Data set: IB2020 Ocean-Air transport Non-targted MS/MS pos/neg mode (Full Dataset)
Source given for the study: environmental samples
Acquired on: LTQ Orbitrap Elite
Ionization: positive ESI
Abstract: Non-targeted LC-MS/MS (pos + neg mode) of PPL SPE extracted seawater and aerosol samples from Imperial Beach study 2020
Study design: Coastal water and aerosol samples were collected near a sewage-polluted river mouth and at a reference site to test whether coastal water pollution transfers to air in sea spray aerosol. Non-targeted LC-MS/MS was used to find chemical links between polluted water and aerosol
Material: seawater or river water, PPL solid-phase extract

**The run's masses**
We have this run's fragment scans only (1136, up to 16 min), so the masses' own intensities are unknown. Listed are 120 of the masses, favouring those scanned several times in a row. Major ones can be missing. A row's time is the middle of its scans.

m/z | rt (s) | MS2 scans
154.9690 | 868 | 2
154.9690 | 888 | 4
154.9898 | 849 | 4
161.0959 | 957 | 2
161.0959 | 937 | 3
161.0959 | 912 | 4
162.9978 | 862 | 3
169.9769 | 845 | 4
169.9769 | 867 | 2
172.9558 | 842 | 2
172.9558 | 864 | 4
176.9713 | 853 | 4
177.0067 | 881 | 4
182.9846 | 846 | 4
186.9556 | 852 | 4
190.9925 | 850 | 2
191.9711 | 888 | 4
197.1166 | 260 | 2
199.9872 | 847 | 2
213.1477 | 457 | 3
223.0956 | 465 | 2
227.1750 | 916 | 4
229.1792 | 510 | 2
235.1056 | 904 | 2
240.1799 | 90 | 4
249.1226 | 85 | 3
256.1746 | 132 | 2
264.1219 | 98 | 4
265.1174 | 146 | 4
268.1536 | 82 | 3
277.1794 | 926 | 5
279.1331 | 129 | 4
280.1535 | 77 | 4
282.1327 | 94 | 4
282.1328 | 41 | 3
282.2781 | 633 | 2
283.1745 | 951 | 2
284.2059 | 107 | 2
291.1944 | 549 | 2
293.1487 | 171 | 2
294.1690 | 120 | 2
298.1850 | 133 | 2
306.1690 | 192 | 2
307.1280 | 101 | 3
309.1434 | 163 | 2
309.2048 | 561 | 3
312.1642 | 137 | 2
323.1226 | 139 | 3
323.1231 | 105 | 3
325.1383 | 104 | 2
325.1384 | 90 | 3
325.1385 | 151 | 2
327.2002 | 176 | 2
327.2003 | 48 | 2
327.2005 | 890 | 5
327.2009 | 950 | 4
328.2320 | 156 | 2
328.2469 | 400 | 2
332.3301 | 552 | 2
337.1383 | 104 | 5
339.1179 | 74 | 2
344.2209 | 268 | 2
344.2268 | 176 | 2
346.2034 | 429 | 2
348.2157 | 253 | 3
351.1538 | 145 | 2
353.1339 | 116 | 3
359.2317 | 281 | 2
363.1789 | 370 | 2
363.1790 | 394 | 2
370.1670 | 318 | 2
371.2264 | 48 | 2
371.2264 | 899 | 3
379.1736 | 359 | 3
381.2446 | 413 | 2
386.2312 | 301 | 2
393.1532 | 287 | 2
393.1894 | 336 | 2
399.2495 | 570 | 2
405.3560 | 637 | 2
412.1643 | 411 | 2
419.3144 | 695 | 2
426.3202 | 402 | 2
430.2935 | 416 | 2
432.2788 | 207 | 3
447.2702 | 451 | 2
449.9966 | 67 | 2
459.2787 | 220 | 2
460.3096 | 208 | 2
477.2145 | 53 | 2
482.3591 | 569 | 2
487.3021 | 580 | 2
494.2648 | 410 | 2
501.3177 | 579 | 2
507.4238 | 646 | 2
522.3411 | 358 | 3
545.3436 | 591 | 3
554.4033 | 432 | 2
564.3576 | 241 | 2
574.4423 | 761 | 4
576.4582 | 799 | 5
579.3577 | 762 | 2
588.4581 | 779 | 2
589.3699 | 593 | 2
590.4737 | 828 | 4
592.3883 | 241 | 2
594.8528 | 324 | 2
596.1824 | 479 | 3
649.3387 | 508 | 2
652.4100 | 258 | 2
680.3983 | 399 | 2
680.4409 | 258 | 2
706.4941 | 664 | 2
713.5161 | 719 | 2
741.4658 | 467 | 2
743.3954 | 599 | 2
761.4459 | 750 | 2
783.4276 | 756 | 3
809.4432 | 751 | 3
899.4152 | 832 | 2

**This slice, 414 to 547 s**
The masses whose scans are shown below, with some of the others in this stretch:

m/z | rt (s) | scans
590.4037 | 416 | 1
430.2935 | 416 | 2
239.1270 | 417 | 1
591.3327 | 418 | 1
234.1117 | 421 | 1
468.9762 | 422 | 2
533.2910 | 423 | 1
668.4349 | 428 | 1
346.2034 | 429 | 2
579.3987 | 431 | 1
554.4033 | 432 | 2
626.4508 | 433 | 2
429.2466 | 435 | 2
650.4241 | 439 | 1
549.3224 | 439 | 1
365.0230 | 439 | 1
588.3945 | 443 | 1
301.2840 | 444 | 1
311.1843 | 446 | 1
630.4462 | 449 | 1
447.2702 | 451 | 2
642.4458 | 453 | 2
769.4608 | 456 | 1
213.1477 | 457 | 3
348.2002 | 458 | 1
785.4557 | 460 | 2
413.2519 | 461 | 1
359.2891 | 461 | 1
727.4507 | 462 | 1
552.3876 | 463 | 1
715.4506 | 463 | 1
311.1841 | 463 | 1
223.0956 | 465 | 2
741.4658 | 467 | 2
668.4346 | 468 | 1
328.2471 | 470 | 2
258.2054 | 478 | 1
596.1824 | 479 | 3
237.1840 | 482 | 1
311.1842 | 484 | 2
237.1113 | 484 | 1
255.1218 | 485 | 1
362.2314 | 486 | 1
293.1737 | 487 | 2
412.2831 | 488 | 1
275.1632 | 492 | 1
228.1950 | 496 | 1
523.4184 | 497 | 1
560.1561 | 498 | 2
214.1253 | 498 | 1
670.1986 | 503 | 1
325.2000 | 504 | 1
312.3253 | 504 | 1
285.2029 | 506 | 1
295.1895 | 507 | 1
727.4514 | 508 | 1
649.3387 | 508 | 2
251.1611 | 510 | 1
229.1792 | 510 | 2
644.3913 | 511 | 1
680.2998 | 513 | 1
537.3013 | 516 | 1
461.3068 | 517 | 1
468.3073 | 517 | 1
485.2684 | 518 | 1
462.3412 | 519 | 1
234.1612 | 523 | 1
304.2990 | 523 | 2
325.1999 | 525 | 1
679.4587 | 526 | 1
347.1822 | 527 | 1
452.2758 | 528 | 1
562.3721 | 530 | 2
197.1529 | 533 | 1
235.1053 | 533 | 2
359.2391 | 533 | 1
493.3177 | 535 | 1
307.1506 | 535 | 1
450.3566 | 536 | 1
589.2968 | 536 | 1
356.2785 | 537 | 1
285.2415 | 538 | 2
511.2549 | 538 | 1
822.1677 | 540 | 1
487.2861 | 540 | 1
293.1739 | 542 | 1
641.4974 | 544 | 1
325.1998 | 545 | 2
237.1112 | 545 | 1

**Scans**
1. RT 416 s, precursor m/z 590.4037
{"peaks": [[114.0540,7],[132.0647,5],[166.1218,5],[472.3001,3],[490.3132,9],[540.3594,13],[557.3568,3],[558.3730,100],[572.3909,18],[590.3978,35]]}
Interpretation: C34H56NO7+; most likely C34H55NO7 as [M+H]+. No structure assigned. Much of the strong signal is not assigned to this ion.

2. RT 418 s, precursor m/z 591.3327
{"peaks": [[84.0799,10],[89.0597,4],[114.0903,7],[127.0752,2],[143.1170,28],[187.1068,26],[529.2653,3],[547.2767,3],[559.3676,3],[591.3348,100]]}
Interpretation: Low-mass fragments fit 143.1170 C7H15N2O+, 114.0903 C6H12NO+, 84.0799 C5H10N+. Often a marker: 84.0799 (lysine or pipecolate immonium); isomers are possible.

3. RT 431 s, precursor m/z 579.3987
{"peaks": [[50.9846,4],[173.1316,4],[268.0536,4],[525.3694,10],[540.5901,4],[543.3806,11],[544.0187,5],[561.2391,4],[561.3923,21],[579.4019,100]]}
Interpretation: Low-mass fragments fit 173.1316 C13H17+.

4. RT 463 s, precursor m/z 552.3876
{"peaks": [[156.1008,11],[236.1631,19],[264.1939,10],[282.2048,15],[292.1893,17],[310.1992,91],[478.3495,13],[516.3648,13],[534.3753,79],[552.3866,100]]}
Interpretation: Ion formula probably C31H54NO7+. Estimated probability 0.84.
Peaks:
  156.1008 C8H14NO2+
  236.1631 C14H22NO2+
  264.1939 C16H26NO2+
  282.2048 C16H28NO3+
  292.1893 C17H26NO3+
  310.1992 C17H28NO4+
  478.3495 C28H48NO5+
  516.3648 C31H50NO5+
  534.3753 C31H52NO6+
  552.3866 C31H54NO7+ (precursor)

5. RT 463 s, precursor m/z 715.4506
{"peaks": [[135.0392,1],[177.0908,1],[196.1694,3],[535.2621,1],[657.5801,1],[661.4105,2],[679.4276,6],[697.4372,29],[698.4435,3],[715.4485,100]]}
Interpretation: Ion formula probably C40H63N2O9+. Estimated probability 0.68.
Peaks:
  679.4276 C40H59N2O7+
  697.4372 C40H61N2O8+
  715.4485 C40H63N2O9+ (precursor)

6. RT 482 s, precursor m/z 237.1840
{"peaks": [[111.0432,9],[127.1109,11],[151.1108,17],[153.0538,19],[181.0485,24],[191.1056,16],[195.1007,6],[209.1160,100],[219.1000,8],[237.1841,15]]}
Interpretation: C15H25O2+; most likely C15H24O2 as [M+H]+. No structure assigned.

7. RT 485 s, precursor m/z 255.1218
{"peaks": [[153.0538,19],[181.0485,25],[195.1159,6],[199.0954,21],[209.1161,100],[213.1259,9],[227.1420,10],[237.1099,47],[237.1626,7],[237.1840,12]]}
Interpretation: C13H19O5+; most likely C13H18O5 as [M+H]+. No structure assigned. Estimated probability 0.91.
Peaks:
  153.0538 C8H9O3+
  181.0485 C9H9O4+
  199.0954 C10H15O4+
  209.1161 C12H17O3+
  237.1099 C13H17O4+

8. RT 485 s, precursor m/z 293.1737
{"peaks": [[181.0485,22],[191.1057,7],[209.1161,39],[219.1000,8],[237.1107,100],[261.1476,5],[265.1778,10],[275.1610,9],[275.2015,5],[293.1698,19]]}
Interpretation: C17H25O4+; most likely C17H24O4 as [M+H]+. No structure assigned. Estimated probability 0.78.
Peaks:
  181.0485 C9H9O4+
  191.1057 C12H15O2+
  209.1161 C12H17O3+
  219.1000 C13H15O3+
  237.1107 C13H17O4+
  261.1476 C16H21O3+
  265.1778 C16H25O3+
  293.1698 C17H25O4+ (precursor)

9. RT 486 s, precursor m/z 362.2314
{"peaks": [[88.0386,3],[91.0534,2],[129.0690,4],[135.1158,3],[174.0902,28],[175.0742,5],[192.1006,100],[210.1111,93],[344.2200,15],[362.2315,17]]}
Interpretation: C21H32NO4+; most likely C21H31NO4 as [M+H]+. No structure assigned. Estimated probability 0.72.
Peaks:
  174.0902 C11H12NO+
  175.0742 C11H11O2+
  192.1006 C11H14NO2+
  210.1111 C11H16NO3+
  344.2200 C21H30NO3+
  362.2315 C21H32NO4+ (precursor)

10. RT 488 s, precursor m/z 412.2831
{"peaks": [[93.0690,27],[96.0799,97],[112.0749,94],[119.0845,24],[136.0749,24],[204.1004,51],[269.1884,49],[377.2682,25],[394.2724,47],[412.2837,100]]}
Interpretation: The ion is C26H38NO3+. Estimated probability 0.99.
Peaks:
  93.0690 C7H9+
  96.0799 C6H10N+
  112.0749 C6H10NO+
  119.0845 C9H11+
  136.0749 C8H10NO+
  204.1004 C12H14NO2+
  269.1884 C19H25O+
  377.2682 C26H35NO+•
  394.2724 C26H36NO2+
  412.2837 C26H38NO3+ (precursor)

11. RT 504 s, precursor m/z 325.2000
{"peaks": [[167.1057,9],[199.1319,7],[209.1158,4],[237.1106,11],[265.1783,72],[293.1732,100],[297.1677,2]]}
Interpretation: The ion is C18H29O5+. Estimated probability 1.00.
Peaks:
  167.1057 C10H15O2+
  199.1319 C11H19O3+
  209.1158 C12H17O3+
  237.1106 C13H17O4+
  265.1783 C16H25O3+
  293.1732 C17H25O4+

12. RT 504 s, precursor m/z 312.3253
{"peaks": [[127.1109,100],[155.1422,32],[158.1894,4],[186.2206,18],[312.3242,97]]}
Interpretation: The ion is C20H42NO+. Estimated probability 1.00.
Peaks:
  127.1109 C8H15O+
  155.1422 C10H19O+
  158.1894 C10H24N+
  186.2206 C12H28N+
  312.3242 C20H42NO+ (precursor)

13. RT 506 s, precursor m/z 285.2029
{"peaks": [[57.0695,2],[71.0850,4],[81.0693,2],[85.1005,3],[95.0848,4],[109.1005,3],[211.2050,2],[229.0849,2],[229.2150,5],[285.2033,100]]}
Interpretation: Low-mass fragments fit 85.1005 C6H13+, 81.0693 C6H9+, 71.0850 C5H11+, 57.0695 C4H9+.

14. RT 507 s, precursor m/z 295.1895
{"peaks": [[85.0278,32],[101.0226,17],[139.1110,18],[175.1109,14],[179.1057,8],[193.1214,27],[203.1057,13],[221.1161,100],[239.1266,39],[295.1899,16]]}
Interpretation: C17H27O4+; most likely C17H26O4 as [M+H]+. No structure assigned. Estimated probability 0.87.
Peaks:
  85.0278 C4H5O2+
  101.0226 C4H5O3+
  139.1110 C9H15O+
  175.1109 C12H15O+
  179.1057 C11H15O2+
  193.1214 C12H17O2+
  221.1161 C13H17O3+
  239.1266 C13H19O4+
  295.1899 C17H27O4+ (precursor)

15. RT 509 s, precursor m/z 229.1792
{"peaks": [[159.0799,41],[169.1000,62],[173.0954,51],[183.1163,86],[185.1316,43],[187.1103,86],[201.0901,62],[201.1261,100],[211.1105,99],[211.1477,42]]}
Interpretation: The ion is C13H25O3+. This scan alone may not settle the call.

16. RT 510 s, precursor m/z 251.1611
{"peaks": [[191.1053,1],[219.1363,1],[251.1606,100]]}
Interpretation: The ion is C13H24NaO3+. This ion alone may not settle the call.

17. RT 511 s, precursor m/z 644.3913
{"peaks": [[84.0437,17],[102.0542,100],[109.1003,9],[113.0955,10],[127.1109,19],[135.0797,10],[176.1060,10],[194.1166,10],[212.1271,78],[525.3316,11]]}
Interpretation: Tentative formulas, best first: C32H58N3O8S+ 0.57; C33H59NO9P+ 0.42. If right, neutral C32H57N3O8S, [M+H]+. Under C32H58N3O8S+: assigned product ions: 525.3316 C28H49N2O5S+, 212.1271 C11H18NO3+, 194.1166 C11H16NO2+, 176.1060 C11H14NO+, 135.0797 C9H11O+, 127.1109 C8H15O+, 113.0955 C7H13O+, 109.1003 C8H13+, 102.0542 C4H8NO2+, 84.0437 C4H6NO+.

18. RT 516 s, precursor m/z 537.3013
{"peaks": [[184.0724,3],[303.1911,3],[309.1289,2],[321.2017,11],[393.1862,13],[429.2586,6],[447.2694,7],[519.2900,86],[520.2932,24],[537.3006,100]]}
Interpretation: C27H46NaO9+; most likely C27H46O9 as [M+Na]+. No structure assigned. Estimated probability 0.96.
Peaks:
  321.2017 C17H30NaO4+
  393.1862 C19H30NaO7+
  429.2586 C24H38NaO5+
  447.2694 C24H40NaO6+
  519.2900 C27H44NaO8+
  537.3006 C27H46NaO9+ (precursor)

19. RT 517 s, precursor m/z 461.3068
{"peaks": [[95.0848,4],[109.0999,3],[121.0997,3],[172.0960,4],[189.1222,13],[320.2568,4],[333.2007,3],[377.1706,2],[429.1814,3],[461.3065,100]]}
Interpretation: C22H46NaO8+; most likely C22H46O8 as [M+Na]+. No structure assigned. Estimated probability 0.92. Class: Organooxygen compounds. This ion alone may not settle the call.
Peaks:
  95.0848 C7H11+
  109.0999 C8H13+
  121.0997 C9H13+
  461.3065 C22H46NaO8+ (precursor)

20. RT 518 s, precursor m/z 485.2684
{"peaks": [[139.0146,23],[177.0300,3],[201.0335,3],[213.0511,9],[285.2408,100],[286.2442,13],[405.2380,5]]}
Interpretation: Tentative formulas, best first: C22H46O7PS+ 0.50.

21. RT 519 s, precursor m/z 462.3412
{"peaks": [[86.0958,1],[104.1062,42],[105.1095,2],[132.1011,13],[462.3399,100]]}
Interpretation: [M+H]+ of C24H47NO7; a weak lead is LDGCC 14:0, CCCCCCCCCCCCCC(=O)OCC(O)COC(OCC[N+](C)(C)C)C(=O)[O-] or something close to it. Estimated probability 0.63.
Peaks:
  104.1062 C5H14NO+
  132.1011 C6H14NO2+
  462.3399 C24H48NO7+ (precursor)

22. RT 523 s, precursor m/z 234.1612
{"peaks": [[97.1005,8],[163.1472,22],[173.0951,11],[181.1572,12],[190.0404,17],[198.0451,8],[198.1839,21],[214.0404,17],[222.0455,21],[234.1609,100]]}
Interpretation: Ion formula probably C12H25ClNO+.

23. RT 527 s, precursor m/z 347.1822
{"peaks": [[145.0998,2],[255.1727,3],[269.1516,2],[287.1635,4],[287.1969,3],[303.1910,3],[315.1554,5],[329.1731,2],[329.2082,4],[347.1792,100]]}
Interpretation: C18H28NaO5+; most likely C18H28O5 as [M+Na]+. No structure assigned. This scan alone may not settle the call. Estimated probability 0.76.
Peaks:
  145.0998 C11H13+
  255.1727 C18H23O+
  269.1516 C18H21O2+
  303.1910 C17H28NaO3+
  315.1554 C17H24NaO4+
  347.1792 C18H28NaO5+ (precursor)
Possible structures for C18H28O5 [M+Na]+ (probability):
  Hymeglusin, CC(=CC(=O)O)C=C(C)CC(C)CCCCC1OC(=O)C1CO, p=0.15
  something else, p=0.85

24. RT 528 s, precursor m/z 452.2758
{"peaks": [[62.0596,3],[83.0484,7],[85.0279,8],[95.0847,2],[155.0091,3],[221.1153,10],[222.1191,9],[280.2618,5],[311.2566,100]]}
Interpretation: Lipid: LPE 16:1 (C21H42NO7P, [M+H]+).
Peaks:
  83.0484 C5H7O+
  85.0279 C4H5O2+
  221.1153 C13H17O3+
  280.2618 C18H34NO+
  311.2566 C19H35O3+

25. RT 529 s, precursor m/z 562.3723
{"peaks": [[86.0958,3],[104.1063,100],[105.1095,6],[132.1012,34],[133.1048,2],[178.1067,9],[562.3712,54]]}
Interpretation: [M+H]+ of C32H51NO7; a weak lead is LDGCC 22:6, CCC=CCC=CCC=CCC=CCC=CCC=CCCC(=O)OCC(O)COC(OCC[N+](C)(C)C)C(=O)[O-] or something close to it. Estimated probability 0.66.
Peaks:
  104.1063 C5H14NO+
  132.1012 C6H14NO2+
  178.1067 C7H16NO4+
  562.3712 C32H52NO7+ (precursor)

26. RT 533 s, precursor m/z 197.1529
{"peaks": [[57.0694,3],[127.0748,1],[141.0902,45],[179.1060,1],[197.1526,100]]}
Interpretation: C12H21O2+; most likely C12H20O2 as [M+H]+. No structure assigned. Estimated probability 0.90.
Peaks:
  57.0694 C4H9+
  141.0902 C8H13O2+
  197.1526 C12H21O2+ (precursor)

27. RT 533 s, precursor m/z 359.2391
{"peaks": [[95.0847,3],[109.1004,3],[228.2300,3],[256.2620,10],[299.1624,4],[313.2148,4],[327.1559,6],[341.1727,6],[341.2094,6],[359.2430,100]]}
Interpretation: Low-mass fragments fit 109.1004 C8H13+, 95.0847 C7H11+.

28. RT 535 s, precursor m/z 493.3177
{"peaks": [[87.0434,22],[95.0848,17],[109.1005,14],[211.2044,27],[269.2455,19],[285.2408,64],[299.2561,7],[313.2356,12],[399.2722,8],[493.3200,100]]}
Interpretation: Tentative formulas, best first: C25H49O7S+ 0.83. If right, neutral C25H48O7S, [M+H]+. Under C25H49O7S+: fragments: 399.2722 C22H39O6+, 313.2356 C18H33O4+, 299.2561 C18H35O3+, 285.2408 C17H33O3+, 269.2455 C17H33O2+, 211.2044 C14H27O+, 109.1005 C8H13+, 95.0848 C7H11+, 87.0434 C4H7O2+.

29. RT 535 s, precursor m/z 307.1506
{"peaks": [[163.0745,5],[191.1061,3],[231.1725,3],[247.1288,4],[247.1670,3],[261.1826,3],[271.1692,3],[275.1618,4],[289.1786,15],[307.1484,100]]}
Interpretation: Ion formula probably C15H24NaO5+. Estimated probability 0.69.
Peaks:
  163.0745 C10H11O2+
  191.1061 C12H15O2+
  247.1288 C13H20NaO3+
  307.1484 C15H24NaO5+ (precursor)
Possible structures for C15H24O5 [M+Na]+ (probability):
  Dihydroartemisinin, CC1CCC2C(C)C(O)OC3OC4(C)CCC1C32OO4, p=0.18
  CC1CCC2C(C)(CO)OC3OC4(C)CCC1C32OO4, p=0.05
  something else, p=0.77

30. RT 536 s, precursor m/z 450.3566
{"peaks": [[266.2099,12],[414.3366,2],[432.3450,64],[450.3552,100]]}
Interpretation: The ion is C27H48NO4+. Estimated probability 1.00.
Peaks:
  266.2099 C16H28NO2+
  432.3450 C27H46NO3+
  450.3552 C27H48NO4+ (precursor)

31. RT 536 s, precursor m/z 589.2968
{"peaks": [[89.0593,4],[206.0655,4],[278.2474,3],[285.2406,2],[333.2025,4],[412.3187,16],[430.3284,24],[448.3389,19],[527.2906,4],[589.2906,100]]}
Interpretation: Low-mass fragments fit 89.0593 C4H9O2+. Often a marker: 89.0593 (polyethylene glycol unit); isomers are possible.

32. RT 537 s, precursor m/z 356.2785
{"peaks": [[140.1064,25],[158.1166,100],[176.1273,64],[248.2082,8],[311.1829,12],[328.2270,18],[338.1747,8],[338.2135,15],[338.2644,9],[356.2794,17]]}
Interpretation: C20H38NO4+; most likely C20H37NO4 as [M+H]+. No structure assigned. Estimated probability 0.79.
Peaks:
  140.1064 C8H14NO+
  158.1166 C8H16NO2+
  176.1273 C8H18NO3+
  356.2794 C20H38NO4+ (precursor)

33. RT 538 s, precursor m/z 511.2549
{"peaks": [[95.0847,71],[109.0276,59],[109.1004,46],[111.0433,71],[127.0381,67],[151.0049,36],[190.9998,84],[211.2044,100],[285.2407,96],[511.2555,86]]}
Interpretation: Tentatively the lipid SQMG 14:0 (C23H44O11S, [M+H-H2O]+). Estimated probability 0.50.
Peaks:
  95.0847 C7H11+
  109.0276 C6H5O2+
  109.1004 C8H13+
  111.0433 C6H7O2+
  127.0381 C6H7O3+
  151.0049 C4H7O4S+
  190.9998 C6H7O5S+
  211.2044 C14H27O+
  285.2407 C17H33O3+
  511.2555 C23H43O10S+ (precursor)

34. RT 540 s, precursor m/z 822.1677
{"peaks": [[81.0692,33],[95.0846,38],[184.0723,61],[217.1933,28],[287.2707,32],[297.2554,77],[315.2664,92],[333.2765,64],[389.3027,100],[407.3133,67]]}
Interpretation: Low-mass fragments fit 95.0846 C7H11+, 81.0692 C6H9+.

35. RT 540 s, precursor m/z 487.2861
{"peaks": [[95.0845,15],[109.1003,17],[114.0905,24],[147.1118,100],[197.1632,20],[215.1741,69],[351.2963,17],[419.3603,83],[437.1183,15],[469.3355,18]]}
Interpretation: Low-mass fragments fit 147.1118 C6H15N2O2+, 114.0905 C6H12NO+, 109.1003 C8H13+, 95.0845 C7H11+.

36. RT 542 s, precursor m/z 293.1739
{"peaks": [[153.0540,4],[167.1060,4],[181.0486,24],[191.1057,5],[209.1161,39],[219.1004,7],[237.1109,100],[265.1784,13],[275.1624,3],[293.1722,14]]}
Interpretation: The ion is C17H25O4+. Estimated probability 0.99.
Peaks:
  181.0486 C9H9O4+
  191.1057 C12H15O2+
  209.1161 C12H17O3+
  219.1004 C13H15O3+
  237.1109 C13H17O4+
  265.1784 C16H25O3+
  293.1722 C17H25O4+ (precursor)

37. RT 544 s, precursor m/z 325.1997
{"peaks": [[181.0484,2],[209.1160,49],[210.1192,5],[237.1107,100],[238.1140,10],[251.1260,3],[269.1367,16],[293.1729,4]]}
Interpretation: C18H29O5+; most likely C18H28O5 as [M+H]+. No structure assigned. Estimated probability 0.82.
Peaks:
  209.1160 C12H17O3+
  237.1107 C13H17O4+
  269.1367 C14H21O5+

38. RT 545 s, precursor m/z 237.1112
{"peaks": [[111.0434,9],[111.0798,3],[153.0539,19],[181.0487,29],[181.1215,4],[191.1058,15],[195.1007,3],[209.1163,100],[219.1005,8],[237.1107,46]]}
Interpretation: The ion is C13H17O4+. Estimated probability 0.99.
Peaks:
  111.0434 C6H7O2+
  153.0539 C8H9O3+
  181.0487 C9H9O4+
  191.1058 C12H15O2+
  209.1163 C12H17O3+
  219.1005 C13H15O3+
  237.1107 C13H17O4+ (precursor)

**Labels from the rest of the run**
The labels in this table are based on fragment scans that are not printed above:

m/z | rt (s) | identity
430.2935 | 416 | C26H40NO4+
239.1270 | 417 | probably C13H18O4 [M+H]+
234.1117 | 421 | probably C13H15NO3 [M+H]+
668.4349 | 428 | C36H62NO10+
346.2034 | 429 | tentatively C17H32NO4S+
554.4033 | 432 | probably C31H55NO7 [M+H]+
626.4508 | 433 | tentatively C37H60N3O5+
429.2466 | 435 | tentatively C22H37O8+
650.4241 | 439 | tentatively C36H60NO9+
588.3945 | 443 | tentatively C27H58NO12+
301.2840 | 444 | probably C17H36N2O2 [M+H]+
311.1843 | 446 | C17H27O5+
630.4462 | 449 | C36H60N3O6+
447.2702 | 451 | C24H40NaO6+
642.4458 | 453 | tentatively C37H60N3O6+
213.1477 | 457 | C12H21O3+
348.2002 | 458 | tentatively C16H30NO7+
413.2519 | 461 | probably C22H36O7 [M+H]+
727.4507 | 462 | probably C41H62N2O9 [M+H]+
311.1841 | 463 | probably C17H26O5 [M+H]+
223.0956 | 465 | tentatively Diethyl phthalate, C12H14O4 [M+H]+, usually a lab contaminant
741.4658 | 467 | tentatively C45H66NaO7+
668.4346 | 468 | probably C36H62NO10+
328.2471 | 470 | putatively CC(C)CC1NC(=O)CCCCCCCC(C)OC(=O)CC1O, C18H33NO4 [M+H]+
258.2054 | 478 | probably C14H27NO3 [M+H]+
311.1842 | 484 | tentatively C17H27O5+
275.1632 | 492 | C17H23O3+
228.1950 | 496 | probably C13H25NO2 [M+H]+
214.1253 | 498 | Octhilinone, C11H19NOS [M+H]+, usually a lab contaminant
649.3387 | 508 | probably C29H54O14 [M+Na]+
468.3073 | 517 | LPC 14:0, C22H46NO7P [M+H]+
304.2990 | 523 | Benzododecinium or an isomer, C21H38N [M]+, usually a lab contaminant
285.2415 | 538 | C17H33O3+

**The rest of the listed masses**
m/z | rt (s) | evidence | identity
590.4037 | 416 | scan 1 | probably C34H55NO7 [M+H]+ (the spectrum may be mixed)
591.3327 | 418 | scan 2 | no label
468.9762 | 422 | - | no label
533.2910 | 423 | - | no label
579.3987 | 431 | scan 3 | no label
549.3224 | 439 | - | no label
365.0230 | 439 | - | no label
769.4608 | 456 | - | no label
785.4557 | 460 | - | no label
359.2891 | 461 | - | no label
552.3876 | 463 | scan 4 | tentatively C31H54NO7+
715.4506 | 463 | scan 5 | tentatively C40H63N2O9+
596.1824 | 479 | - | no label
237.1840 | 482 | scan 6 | probably C15H24O2 [M+H]+
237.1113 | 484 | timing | probably [M+H-H2O]+ of the molecule that gives 255.1218 (C13H18O5)
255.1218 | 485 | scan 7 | probably C13H18O5 [M+H]+
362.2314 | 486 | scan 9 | probably C21H31NO4 [M+H]+
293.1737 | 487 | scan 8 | probably C17H24O4 [M+H]+
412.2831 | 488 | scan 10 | C26H38NO3+
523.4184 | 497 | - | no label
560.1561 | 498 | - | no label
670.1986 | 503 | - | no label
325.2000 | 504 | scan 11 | C18H29O5+
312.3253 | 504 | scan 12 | C20H42NO+
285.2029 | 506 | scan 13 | no label
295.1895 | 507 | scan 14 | probably C17H26O4 [M+H]+
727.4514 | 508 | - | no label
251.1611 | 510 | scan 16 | probably C13H24NaO3+
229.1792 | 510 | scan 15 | probably C13H25O3+
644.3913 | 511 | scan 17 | no label
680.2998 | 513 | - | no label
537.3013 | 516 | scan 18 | probably C27H46O9 [M+Na]+
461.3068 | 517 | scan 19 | probably C22H46O8 [M+Na]+
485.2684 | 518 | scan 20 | no label
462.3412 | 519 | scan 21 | tentatively LDGCC 14:0 or an isomer, C24H47NO7 [M+H]+
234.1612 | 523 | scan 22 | tentatively C12H25ClNO+
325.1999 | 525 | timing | probably [M+H]+ of the molecule that gives 347.1822 (C18H28O5)
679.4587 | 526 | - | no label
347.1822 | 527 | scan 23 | probably C18H28O5 [M+Na]+
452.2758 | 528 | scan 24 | LPE 16:1, C21H42NO7P [M+H]+
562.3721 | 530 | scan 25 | tentatively LDGCC 22:6 or an isomer, C32H51NO7 [M+H]+
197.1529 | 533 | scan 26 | probably C12H20O2 [M+H]+
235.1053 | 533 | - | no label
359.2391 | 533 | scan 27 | no label
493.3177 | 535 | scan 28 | no label
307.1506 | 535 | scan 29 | tentatively C15H24NaO5+
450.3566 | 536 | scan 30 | C27H48NO4+
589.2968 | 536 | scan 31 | no label
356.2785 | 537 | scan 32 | probably C20H37NO4 [M+H]+
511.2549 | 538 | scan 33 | tentatively SQMG 14:0, C23H44O11S [M+H-H2O]+
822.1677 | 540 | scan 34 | no label
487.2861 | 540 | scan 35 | no label
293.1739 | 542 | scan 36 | C17H25O4+
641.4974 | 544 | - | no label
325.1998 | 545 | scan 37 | probably C18H28O5 [M+H]+
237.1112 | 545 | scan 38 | C13H17O4+

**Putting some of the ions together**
- At 485 s, 2 masses probably come from one molecule, C13H18O5: 255.1218 [M+H]+ and 237.1113 [M+H-H2O]+.
- At 527 s, 2 masses probably come from one molecule, C18H28O5: 347.1822 [M+Na]+ and 325.1999 [M+H]+.